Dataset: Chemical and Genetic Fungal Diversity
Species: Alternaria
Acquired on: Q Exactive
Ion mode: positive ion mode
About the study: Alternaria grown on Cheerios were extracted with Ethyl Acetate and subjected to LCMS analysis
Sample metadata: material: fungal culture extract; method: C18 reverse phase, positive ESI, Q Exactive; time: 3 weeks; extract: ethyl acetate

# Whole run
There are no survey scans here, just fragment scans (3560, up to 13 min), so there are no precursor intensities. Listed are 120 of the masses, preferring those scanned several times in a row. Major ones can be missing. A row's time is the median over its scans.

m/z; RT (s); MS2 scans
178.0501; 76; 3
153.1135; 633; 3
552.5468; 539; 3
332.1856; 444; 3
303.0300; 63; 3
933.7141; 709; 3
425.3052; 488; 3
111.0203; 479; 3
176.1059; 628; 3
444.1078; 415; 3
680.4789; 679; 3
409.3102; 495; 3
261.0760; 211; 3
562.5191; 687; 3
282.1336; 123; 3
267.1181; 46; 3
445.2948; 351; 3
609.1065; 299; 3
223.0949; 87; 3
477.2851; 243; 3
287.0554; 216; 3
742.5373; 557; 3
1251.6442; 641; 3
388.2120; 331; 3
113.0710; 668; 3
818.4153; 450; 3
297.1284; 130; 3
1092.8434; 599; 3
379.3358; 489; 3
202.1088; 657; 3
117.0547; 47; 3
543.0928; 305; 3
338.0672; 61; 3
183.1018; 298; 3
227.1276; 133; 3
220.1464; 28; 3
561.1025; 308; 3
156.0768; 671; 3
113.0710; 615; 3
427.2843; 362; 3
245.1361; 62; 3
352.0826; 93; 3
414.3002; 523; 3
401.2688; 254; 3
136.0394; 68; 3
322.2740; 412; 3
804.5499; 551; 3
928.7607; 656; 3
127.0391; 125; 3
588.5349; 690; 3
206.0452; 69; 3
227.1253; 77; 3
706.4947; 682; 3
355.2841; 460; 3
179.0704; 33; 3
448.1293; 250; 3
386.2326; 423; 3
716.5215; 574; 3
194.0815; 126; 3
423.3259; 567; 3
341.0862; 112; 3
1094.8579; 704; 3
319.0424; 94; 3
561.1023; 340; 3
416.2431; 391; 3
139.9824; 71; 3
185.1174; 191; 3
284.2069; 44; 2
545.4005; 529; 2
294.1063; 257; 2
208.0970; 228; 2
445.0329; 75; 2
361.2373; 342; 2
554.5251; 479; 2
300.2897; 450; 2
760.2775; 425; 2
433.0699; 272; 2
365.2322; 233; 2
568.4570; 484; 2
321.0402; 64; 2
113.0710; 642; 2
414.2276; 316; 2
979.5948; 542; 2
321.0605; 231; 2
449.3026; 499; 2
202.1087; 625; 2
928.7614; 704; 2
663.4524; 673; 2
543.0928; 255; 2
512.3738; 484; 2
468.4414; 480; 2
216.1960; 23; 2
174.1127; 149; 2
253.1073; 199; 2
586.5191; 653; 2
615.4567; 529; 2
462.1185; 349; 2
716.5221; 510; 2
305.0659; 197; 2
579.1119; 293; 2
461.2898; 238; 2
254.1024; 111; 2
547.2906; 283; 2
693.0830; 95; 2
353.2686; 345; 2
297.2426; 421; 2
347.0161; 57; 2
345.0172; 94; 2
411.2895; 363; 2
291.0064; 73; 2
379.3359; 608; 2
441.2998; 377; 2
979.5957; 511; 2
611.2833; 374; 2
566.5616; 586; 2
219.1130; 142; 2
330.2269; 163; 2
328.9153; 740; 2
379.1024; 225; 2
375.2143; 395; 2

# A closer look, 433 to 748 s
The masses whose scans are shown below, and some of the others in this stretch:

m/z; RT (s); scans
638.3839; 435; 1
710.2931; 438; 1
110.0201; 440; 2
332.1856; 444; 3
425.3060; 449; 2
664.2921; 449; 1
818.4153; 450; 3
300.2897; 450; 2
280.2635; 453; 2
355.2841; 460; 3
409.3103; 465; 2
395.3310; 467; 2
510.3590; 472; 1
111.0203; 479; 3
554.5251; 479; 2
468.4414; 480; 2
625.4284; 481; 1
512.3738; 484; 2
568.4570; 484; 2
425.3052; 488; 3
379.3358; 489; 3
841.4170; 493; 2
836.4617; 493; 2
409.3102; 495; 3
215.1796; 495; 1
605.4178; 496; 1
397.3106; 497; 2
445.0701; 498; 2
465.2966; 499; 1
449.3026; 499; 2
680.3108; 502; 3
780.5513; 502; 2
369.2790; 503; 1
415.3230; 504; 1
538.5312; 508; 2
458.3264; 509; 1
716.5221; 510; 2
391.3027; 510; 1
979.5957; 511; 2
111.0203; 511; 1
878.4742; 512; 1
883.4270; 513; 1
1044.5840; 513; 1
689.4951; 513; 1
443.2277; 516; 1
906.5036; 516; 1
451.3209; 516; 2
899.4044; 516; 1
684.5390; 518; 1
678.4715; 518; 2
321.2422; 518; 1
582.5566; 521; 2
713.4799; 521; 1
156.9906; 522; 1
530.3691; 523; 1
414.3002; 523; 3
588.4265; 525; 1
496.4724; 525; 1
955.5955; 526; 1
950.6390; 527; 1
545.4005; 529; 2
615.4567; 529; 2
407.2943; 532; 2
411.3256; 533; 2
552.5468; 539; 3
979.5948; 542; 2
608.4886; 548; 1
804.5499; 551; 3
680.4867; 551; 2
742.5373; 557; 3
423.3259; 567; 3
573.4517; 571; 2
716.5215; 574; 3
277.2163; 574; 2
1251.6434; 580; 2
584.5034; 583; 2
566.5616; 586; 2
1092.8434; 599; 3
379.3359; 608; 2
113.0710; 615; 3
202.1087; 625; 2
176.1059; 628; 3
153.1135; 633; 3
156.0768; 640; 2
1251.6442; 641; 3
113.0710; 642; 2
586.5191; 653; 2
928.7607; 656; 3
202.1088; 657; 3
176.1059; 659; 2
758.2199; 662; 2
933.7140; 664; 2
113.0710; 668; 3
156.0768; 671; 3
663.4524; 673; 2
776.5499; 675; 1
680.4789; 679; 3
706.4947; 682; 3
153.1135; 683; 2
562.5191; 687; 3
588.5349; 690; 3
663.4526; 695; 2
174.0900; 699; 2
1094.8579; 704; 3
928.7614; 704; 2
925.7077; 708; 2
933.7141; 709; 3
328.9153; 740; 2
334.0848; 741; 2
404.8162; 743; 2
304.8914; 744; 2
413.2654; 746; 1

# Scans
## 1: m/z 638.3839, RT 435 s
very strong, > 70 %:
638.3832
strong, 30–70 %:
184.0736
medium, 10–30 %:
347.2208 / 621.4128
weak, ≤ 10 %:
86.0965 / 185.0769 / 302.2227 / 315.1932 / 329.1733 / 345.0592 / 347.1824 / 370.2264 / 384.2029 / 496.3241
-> Assigned ions: 347.2208 C21H31O4+, 347.1824 C13H32O8P+, 329.1733 C13H30O7P+, 315.1932 C13H32O6P+, 184.0736 C5H15NO4P+, 86.0965 C5H12N+. phosphatidylcholine; PC 26:6; C34H56NO8P; [M+H]+. Only the total of carbons and double bonds is known.

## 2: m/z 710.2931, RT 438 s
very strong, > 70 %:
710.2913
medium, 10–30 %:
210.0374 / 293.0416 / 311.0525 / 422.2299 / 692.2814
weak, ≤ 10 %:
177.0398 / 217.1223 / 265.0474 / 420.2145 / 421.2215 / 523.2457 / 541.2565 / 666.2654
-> Losses from the precursor: H2O to 692.2814. Best ion formula, uncertain: C35H39F7N5O3+. Another ion of the same compound would help confirm this.

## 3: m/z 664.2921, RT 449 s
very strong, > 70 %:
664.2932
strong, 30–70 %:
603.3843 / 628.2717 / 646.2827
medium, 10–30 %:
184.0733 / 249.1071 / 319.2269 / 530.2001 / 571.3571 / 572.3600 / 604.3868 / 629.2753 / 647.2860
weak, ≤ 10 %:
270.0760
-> Losses from the precursor: H2O to 646.2827, 2 H2O to 628.2717.

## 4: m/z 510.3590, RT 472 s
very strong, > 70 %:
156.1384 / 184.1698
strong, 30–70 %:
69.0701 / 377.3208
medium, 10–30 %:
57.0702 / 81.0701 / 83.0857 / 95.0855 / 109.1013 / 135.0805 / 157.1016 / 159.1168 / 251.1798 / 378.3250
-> Ion C32H48NO4+, likely [M+H]+ of C32H47NO4; structure open. A better scan would help confirm this.

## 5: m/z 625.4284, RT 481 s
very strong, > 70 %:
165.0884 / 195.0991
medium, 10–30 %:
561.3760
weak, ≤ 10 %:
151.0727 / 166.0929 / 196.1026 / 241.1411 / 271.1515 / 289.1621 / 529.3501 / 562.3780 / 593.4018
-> Best ion formula, uncertain: C31H57N6O7+. Another ion of the same compound would help confirm this.

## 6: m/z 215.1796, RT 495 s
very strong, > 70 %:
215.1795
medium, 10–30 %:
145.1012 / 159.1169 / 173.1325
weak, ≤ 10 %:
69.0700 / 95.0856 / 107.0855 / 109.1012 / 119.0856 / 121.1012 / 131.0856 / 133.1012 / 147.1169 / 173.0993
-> Peaks explained: 159.1169 C12H15+, 145.1012 C11H13+. The ion is C16H23+.

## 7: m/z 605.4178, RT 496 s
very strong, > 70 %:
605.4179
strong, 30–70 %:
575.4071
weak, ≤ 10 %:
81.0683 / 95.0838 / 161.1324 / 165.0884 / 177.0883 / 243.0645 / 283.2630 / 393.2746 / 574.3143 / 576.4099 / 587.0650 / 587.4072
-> Losses from the precursor: CH2O to 575.4071. Candidate ion formulas, none certain: C37H58NaO5+, score 0.18.

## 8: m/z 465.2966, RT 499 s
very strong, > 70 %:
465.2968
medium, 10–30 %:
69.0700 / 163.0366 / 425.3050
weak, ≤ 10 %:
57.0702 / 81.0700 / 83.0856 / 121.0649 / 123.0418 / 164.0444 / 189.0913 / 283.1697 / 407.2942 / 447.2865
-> Fragment formulas: 425.3050 C28H41O3+, 163.0366 C7H8NaO3+, 69.0700 C5H9+. Ion C28H42NaO4+, likely [M+Na]+ of C28H42O4; structure open.

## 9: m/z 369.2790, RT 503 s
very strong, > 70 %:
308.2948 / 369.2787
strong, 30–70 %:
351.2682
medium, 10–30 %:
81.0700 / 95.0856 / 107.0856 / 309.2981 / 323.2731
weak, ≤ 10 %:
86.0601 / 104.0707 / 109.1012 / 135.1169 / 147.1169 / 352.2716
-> Losses from the precursor: H2O to 351.2682, CH2O2 to 323.2731. Peaks explained: 351.2682 C25H35O+, 323.2731 C24H35+. The ion is C25H37O2+.

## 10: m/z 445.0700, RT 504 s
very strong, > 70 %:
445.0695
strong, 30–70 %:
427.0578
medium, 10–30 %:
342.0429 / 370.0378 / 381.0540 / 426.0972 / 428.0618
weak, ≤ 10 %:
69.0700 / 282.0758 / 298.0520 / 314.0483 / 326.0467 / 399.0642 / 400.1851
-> Losses from the precursor: CH2O2 to 399.0642, CH2O2 + H2O to 381.0540, C2H5NO2 to 370.0378. Assigned ions: 399.0642 C19H15N2O6S+, 381.0540 C19H13N2O5S+, 370.0378 C18H12NO6S+, 342.0429 C17H12NO5S+. Best ion formula, uncertain: C20H17N2O8S+.

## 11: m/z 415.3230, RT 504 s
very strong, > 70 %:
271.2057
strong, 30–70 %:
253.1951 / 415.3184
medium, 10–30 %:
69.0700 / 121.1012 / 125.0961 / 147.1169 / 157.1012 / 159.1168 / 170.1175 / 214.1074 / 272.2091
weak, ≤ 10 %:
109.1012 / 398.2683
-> Fragments with one fitting formula: 157.1012 C12H13+, 147.1169 C11H15+, 125.0961 C8H13O+, 121.1012 C9H13+, 69.0700 C5H9+.

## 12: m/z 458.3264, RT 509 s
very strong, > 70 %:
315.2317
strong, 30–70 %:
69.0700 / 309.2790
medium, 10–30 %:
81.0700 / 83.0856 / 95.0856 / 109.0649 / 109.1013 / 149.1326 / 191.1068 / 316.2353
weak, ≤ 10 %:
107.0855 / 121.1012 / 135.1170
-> Assigned ions: 315.2317 C21H31O2+, 69.0700 C5H9+. Tentatively Jiangxienone, CC(C)C(C)C=CC(C)C1CCC2C(=CC(=O)OC3(C)CCC=CC3=O)C(=O)CCC21C (C28H40O4, [M+NH4]+).
Candidates for C28H40O4 [M+NH4]+, with the chance of each:
59% Jiangxienone, CC(C)C(C)C=CC(C)C1CCC2C(=CC(=O)OC3(C)CCC=CC3=O)C(=O)CCC21C
41% something else

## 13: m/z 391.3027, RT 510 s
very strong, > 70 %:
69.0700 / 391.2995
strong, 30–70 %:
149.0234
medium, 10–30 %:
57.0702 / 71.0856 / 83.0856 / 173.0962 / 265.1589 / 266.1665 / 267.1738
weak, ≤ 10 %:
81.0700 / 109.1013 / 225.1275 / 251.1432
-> Fragments with one fitting formula: 109.1013 C8H13+, 83.0856 C6H11+, 71.0856 C5H11+, 69.0700 C5H9+, 57.0702 C4H9+.

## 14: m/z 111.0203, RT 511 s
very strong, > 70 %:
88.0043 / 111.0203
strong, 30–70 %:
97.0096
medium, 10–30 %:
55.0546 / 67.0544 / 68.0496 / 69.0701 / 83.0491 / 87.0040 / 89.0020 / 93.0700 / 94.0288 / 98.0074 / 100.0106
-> No confident match or formula.

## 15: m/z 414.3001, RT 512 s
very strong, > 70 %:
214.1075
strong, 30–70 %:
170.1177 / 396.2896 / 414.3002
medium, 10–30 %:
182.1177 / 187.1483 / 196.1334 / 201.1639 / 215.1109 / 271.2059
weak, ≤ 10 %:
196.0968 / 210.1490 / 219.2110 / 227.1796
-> Losses from the precursor: H2O to 396.2896. Assigned product ions: 396.2896 C26H38NO2+, 196.1334 C11H18NO2+, 182.1177 C10H16NO2+, 170.1177 C9H16NO2+. Ion C26H40NO3+, likely [M+H]+ of C26H39NO3; structure open.
Candidates for C26H39NO3 [M+H]+, with the chance of each:
28% CC=C(C)C1C=CC2CC(C)CC(C)C2C1C(O)=C1C(=O)C(C(C)CC)N(C)C1=O
17% Trichobotrysin E, CC=C(C)C1C(C)=CC2CCCC(C)C2C1C(O)=C1C(=O)C(C(C)CC)N(C)C1=O
55% something else

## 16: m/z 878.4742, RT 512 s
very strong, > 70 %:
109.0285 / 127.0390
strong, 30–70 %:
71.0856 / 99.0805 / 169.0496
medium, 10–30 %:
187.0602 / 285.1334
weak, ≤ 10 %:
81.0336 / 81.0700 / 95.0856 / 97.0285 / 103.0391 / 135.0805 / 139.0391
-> Fragment formulas: 127.0390 C6H7O3+, 109.0285 C6H5O2+. Ion C42H72NO18+, likely [M+NH4]+ of C42H68O18; structure open.

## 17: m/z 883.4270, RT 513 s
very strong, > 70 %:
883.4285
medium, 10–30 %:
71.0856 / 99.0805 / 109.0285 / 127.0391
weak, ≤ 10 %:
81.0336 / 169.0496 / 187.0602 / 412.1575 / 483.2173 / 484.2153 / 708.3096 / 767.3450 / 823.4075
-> Comes out with scan 16, and together they fit one molecule, C42H68O18, as [M+NH4]+ there and [M+Na]+ here. The ion is then C42H68NaO18+.

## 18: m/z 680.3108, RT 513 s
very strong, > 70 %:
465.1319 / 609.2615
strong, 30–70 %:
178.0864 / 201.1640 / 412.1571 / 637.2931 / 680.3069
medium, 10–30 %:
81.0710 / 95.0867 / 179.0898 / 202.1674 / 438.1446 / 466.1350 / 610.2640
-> No confident match or formula.

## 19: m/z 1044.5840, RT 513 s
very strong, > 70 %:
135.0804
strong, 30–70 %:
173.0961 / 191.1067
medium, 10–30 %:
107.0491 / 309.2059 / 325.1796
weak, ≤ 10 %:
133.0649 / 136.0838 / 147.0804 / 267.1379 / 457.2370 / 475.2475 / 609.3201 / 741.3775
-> Assigned product ions: 325.1796 C21H25O3+, 309.2059 C18H29O4+, 191.1067 C12H15O2+, 173.0961 C12H13O+, 135.0804 C9H11O+, 107.0491 C7H7O+. Ion C63H82NO12+, likely [M+NH4]+ of C63H78O12; structure open.

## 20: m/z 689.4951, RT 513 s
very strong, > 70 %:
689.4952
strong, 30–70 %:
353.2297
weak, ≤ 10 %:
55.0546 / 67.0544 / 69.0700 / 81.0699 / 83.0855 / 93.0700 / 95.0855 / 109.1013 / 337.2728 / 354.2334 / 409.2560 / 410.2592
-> Fragments with one fitting formula: 95.0855 C7H11+, 81.0699 C6H9+, 69.0700 C5H9+, 67.0544 C5H7+. Candidate ion formulas, none certain: C39H70NaO8+, score 0.14.

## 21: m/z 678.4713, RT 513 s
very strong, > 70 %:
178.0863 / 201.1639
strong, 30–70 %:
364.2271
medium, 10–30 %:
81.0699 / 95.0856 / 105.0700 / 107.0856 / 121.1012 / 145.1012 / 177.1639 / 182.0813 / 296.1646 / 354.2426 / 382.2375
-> Best ion formula, uncertain: C35H69NO9P+. This spectrum alone may not be enough to confirm it.

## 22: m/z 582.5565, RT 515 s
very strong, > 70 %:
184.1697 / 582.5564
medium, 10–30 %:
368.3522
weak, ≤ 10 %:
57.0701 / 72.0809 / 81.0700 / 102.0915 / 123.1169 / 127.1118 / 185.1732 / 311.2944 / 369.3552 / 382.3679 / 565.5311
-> Best ion formula, uncertain: C35H72N3O3+. A better scan would help confirm this.

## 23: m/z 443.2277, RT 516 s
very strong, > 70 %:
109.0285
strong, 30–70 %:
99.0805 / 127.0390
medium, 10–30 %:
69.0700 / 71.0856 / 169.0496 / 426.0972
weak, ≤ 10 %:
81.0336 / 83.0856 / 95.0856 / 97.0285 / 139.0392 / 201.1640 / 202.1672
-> Assigned ions: 169.0496 C8H9O4+, 127.0390 C6H7O3+, 109.0285 C6H5O2+, 99.0805 C6H11O+, 71.0856 C5H11+, 69.0700 C5H9+. Best ion formula, uncertain: C22H35O9+.

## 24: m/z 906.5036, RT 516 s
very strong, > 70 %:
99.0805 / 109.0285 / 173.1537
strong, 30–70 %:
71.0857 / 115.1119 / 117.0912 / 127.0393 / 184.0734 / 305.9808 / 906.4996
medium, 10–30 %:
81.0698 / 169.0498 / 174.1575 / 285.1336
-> Fragments with one fitting formula: 173.1537 C10H21O2+, 115.1119 C7H15O+, 109.0285 C6H5O2+, 99.0805 C6H11O+, 71.0857 C5H11+.

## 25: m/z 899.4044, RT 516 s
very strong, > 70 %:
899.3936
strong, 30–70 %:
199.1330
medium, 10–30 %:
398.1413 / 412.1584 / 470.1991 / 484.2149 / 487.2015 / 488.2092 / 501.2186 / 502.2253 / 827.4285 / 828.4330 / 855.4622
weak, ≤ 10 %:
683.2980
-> Appears at about the same time as scan 16, and the two masses fit one molecule, C42H68O18, as [M+NH4]+ there and [M+K]+ here. That would make the ion C42H68KO18+.

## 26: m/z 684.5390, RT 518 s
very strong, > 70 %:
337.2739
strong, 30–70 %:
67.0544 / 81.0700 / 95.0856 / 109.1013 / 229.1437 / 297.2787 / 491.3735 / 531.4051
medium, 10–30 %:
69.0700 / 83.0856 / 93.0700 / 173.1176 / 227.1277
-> Best ion formula, uncertain: C39H74NO8+. A better scan would help confirm this.

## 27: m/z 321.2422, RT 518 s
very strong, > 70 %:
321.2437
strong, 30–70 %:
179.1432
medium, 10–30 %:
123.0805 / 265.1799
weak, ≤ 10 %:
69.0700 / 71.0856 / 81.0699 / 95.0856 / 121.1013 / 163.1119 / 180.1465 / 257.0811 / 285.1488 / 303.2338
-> Losses from the precursor: C4H8 to 265.1799. A weak lead: FA 20:4;O, C20H32O3, [M+H]+.

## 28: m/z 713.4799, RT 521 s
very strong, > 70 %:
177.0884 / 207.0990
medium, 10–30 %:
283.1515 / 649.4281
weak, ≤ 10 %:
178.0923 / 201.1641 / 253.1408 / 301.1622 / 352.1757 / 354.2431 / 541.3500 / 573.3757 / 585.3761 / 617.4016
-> No annotation.

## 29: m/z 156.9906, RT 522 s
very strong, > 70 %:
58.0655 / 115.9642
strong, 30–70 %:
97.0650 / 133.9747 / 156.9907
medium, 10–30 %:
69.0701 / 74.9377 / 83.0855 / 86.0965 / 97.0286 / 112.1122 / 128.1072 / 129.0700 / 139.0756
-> Not annotated.

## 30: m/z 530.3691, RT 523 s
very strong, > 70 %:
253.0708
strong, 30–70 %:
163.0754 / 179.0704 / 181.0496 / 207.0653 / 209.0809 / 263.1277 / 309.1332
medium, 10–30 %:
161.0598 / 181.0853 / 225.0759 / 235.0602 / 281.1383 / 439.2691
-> Assigned product ions: 263.1277 C15H19O4+, 253.0708 C12H13O6+, 209.0809 C11H13O4+, 207.0653 C11H11O4+, 181.0496 C9H9O4+, 163.0754 C10H11O2+. Ion C28H52NO8+, likely [M+NH4]+ of C28H48O8; structure open.

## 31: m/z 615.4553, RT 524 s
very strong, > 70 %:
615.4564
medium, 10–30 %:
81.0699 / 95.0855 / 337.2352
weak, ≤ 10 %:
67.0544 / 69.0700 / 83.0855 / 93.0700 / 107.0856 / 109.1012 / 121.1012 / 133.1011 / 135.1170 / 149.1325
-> Fragments with one fitting formula: 109.1012 C8H13+, 95.0855 C7H11+, 93.0700 C7H9+, 81.0699 C6H9+, 67.0544 C5H7+.

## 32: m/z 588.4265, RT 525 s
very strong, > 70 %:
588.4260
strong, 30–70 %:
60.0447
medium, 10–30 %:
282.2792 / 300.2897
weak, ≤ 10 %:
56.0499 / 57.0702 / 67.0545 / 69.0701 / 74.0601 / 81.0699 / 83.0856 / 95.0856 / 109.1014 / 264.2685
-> Peaks explained: 300.2897 C18H38NO2+, 282.2792 C18H36NO+, 60.0447 C2H6NO+. Best ion formula, uncertain: C35H58NO6+.

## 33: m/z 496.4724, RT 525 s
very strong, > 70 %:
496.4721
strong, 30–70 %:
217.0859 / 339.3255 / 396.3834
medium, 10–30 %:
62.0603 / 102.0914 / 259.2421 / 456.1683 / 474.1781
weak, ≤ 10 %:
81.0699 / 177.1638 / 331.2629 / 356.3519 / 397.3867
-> Ion C31H62NO3+, likely [M+H]+ of C31H61NO3; structure open.
Candidates for C31H61NO3 [M+H]+, with the chance of each:
15% CCCCCCCCCCCCCCCCCCCC(=O)OCCN1C(C)(C)CC(O)CC1(C)C (in silico)
85% something else

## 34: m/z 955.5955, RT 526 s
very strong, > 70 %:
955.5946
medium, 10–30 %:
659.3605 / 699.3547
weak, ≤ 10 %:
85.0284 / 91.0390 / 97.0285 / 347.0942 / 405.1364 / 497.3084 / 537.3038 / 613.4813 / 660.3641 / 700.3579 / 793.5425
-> Losses from the precursor: C6H10O5 to 793.5425. Fragments with one fitting formula: 97.0285 C5H5O2+, 91.0390 C3H7O3+, 85.0284 C4H5O2+.

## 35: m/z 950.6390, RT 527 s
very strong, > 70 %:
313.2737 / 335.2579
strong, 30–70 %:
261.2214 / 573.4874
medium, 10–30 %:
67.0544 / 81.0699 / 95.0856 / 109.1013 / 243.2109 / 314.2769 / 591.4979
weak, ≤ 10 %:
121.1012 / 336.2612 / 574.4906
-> Fragments with one fitting formula: 121.1012 C9H13+, 109.1013 C8H13+, 95.0856 C7H11+, 81.0699 C6H9+, 67.0544 C5H7+.

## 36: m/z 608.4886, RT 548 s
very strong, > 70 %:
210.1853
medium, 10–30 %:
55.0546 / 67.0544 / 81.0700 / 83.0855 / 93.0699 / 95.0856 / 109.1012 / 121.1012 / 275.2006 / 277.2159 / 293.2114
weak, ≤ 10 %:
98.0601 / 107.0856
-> Best ion formula, uncertain: C36H66NO6+. Another ion of the same compound would help confirm this.

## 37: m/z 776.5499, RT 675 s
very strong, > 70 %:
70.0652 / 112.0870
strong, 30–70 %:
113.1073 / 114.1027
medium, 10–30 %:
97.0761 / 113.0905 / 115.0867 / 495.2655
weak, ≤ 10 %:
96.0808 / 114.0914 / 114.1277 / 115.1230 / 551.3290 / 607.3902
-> Fragments with one fitting formula: 115.0867 C5H11N2O+, 114.1027 C5H12N3+, 113.1073 C6H13N2+, 112.0870 C5H10N3+, 70.0652 C4H8N+. Commonly read as 70.0652 (proline immonium), though other structures fit.

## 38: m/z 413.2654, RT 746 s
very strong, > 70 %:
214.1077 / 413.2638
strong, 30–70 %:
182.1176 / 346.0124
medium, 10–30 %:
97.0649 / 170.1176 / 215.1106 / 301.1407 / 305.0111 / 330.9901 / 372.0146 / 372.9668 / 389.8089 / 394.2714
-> Fragments with one fitting formula: 170.1176 C9H16NO2+, 97.0649 C6H9O+.

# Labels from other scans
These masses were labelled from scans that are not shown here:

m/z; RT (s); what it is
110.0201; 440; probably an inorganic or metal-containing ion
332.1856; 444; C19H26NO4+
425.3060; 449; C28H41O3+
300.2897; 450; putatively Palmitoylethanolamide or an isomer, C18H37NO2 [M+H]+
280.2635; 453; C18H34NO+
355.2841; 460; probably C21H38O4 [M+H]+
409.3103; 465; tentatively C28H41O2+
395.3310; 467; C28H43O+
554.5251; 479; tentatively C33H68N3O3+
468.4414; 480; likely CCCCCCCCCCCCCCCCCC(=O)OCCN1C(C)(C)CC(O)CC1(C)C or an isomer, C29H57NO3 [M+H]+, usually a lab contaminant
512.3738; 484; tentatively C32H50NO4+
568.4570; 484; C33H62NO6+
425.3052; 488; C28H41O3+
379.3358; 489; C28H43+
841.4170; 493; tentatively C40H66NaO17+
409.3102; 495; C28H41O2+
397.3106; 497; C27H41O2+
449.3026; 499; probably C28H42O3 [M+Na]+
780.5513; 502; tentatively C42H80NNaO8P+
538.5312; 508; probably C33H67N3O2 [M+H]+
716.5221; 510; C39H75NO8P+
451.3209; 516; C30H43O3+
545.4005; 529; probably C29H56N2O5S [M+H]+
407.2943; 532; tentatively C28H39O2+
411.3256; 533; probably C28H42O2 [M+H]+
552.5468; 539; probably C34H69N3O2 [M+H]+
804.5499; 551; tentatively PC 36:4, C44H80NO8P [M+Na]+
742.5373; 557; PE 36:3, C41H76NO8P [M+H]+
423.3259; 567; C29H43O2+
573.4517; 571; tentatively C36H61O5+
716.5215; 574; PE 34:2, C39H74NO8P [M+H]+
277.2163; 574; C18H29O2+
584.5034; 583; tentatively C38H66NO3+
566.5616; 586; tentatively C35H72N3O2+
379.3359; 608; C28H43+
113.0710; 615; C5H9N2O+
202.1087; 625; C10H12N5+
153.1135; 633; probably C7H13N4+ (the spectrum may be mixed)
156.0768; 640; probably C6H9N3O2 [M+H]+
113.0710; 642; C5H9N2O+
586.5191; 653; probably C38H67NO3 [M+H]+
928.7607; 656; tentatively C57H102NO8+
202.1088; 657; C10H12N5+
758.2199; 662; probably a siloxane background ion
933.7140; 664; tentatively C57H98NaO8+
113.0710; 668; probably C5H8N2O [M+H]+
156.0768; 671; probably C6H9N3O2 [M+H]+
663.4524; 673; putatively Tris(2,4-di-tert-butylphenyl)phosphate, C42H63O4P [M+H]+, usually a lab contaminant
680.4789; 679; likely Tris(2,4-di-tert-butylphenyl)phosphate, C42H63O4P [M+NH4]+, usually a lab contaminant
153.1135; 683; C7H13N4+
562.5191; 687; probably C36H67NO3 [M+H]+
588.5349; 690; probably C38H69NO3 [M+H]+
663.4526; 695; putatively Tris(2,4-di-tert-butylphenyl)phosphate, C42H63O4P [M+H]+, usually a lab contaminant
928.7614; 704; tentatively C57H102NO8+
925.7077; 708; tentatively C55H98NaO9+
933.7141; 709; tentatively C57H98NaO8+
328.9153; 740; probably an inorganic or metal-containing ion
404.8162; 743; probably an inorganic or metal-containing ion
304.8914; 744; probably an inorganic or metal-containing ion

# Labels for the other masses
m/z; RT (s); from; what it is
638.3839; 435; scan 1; PC 26:6, C34H56NO8P [M+H]+
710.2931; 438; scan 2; tentatively C35H39F7N5O3+
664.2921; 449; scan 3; not assigned
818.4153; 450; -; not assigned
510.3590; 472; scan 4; probably C32H47NO4 [M+H]+
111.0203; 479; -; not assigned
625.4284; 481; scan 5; tentatively C31H57N6O7+
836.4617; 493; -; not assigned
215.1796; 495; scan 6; C16H23+
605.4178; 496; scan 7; not assigned
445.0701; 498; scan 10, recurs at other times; tentatively C20H17N2O8S+ (perhaps background, or a peak's tail)
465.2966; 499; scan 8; probably C28H42O4 [M+Na]+
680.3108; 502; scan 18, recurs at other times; not assigned (perhaps background, or a peak's tail)
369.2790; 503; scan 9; C25H37O2+
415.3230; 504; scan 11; not assigned
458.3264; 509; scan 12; tentatively Jiangxienone, C28H40O4 [M+NH4]+
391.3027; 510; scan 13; not assigned
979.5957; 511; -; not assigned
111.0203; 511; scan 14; not assigned
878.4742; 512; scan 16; probably C42H68O18 [M+NH4]+
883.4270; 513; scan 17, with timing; probably [M+Na]+ of the molecule that gives 878.4742 (C42H68O18)
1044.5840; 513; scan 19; probably C63H78O12 [M+NH4]+
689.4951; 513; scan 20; not assigned
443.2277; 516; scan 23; tentatively C22H35O9+
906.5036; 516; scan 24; not assigned
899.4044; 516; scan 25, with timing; probably [M+K]+ of the molecule that gives 878.4742 (C42H68O18)
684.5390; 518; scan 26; tentatively C39H74NO8+
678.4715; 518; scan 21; tentatively C35H69NO9P+
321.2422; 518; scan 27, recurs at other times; tentatively FA 20:4;O, C20H32O3 [M+H]+ (perhaps background, or a peak's tail)
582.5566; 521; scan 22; tentatively C35H72N3O3+
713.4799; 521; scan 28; not assigned
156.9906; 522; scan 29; not assigned
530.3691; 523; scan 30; probably C28H48O8 [M+NH4]+
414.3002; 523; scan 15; probably C26H39NO3 [M+H]+
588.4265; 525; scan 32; tentatively C35H58NO6+
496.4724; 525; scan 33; probably C31H61NO3 [M+H]+
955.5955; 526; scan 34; not assigned
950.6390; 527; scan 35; not assigned
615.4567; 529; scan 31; not assigned
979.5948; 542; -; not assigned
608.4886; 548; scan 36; tentatively C36H66NO6+
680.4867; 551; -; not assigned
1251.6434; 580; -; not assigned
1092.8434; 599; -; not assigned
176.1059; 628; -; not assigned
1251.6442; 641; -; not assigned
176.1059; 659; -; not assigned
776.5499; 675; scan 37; not assigned
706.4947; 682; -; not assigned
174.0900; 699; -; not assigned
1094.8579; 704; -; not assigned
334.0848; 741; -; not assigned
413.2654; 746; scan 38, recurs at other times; not assigned (perhaps background, or a peak's tail)

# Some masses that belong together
- At 512 s, 3 masses probably come from one molecule, C42H68O18: 878.4742 [M+NH4]+, 883.4270 [M+Na]+ and 899.4044 [M+K]+.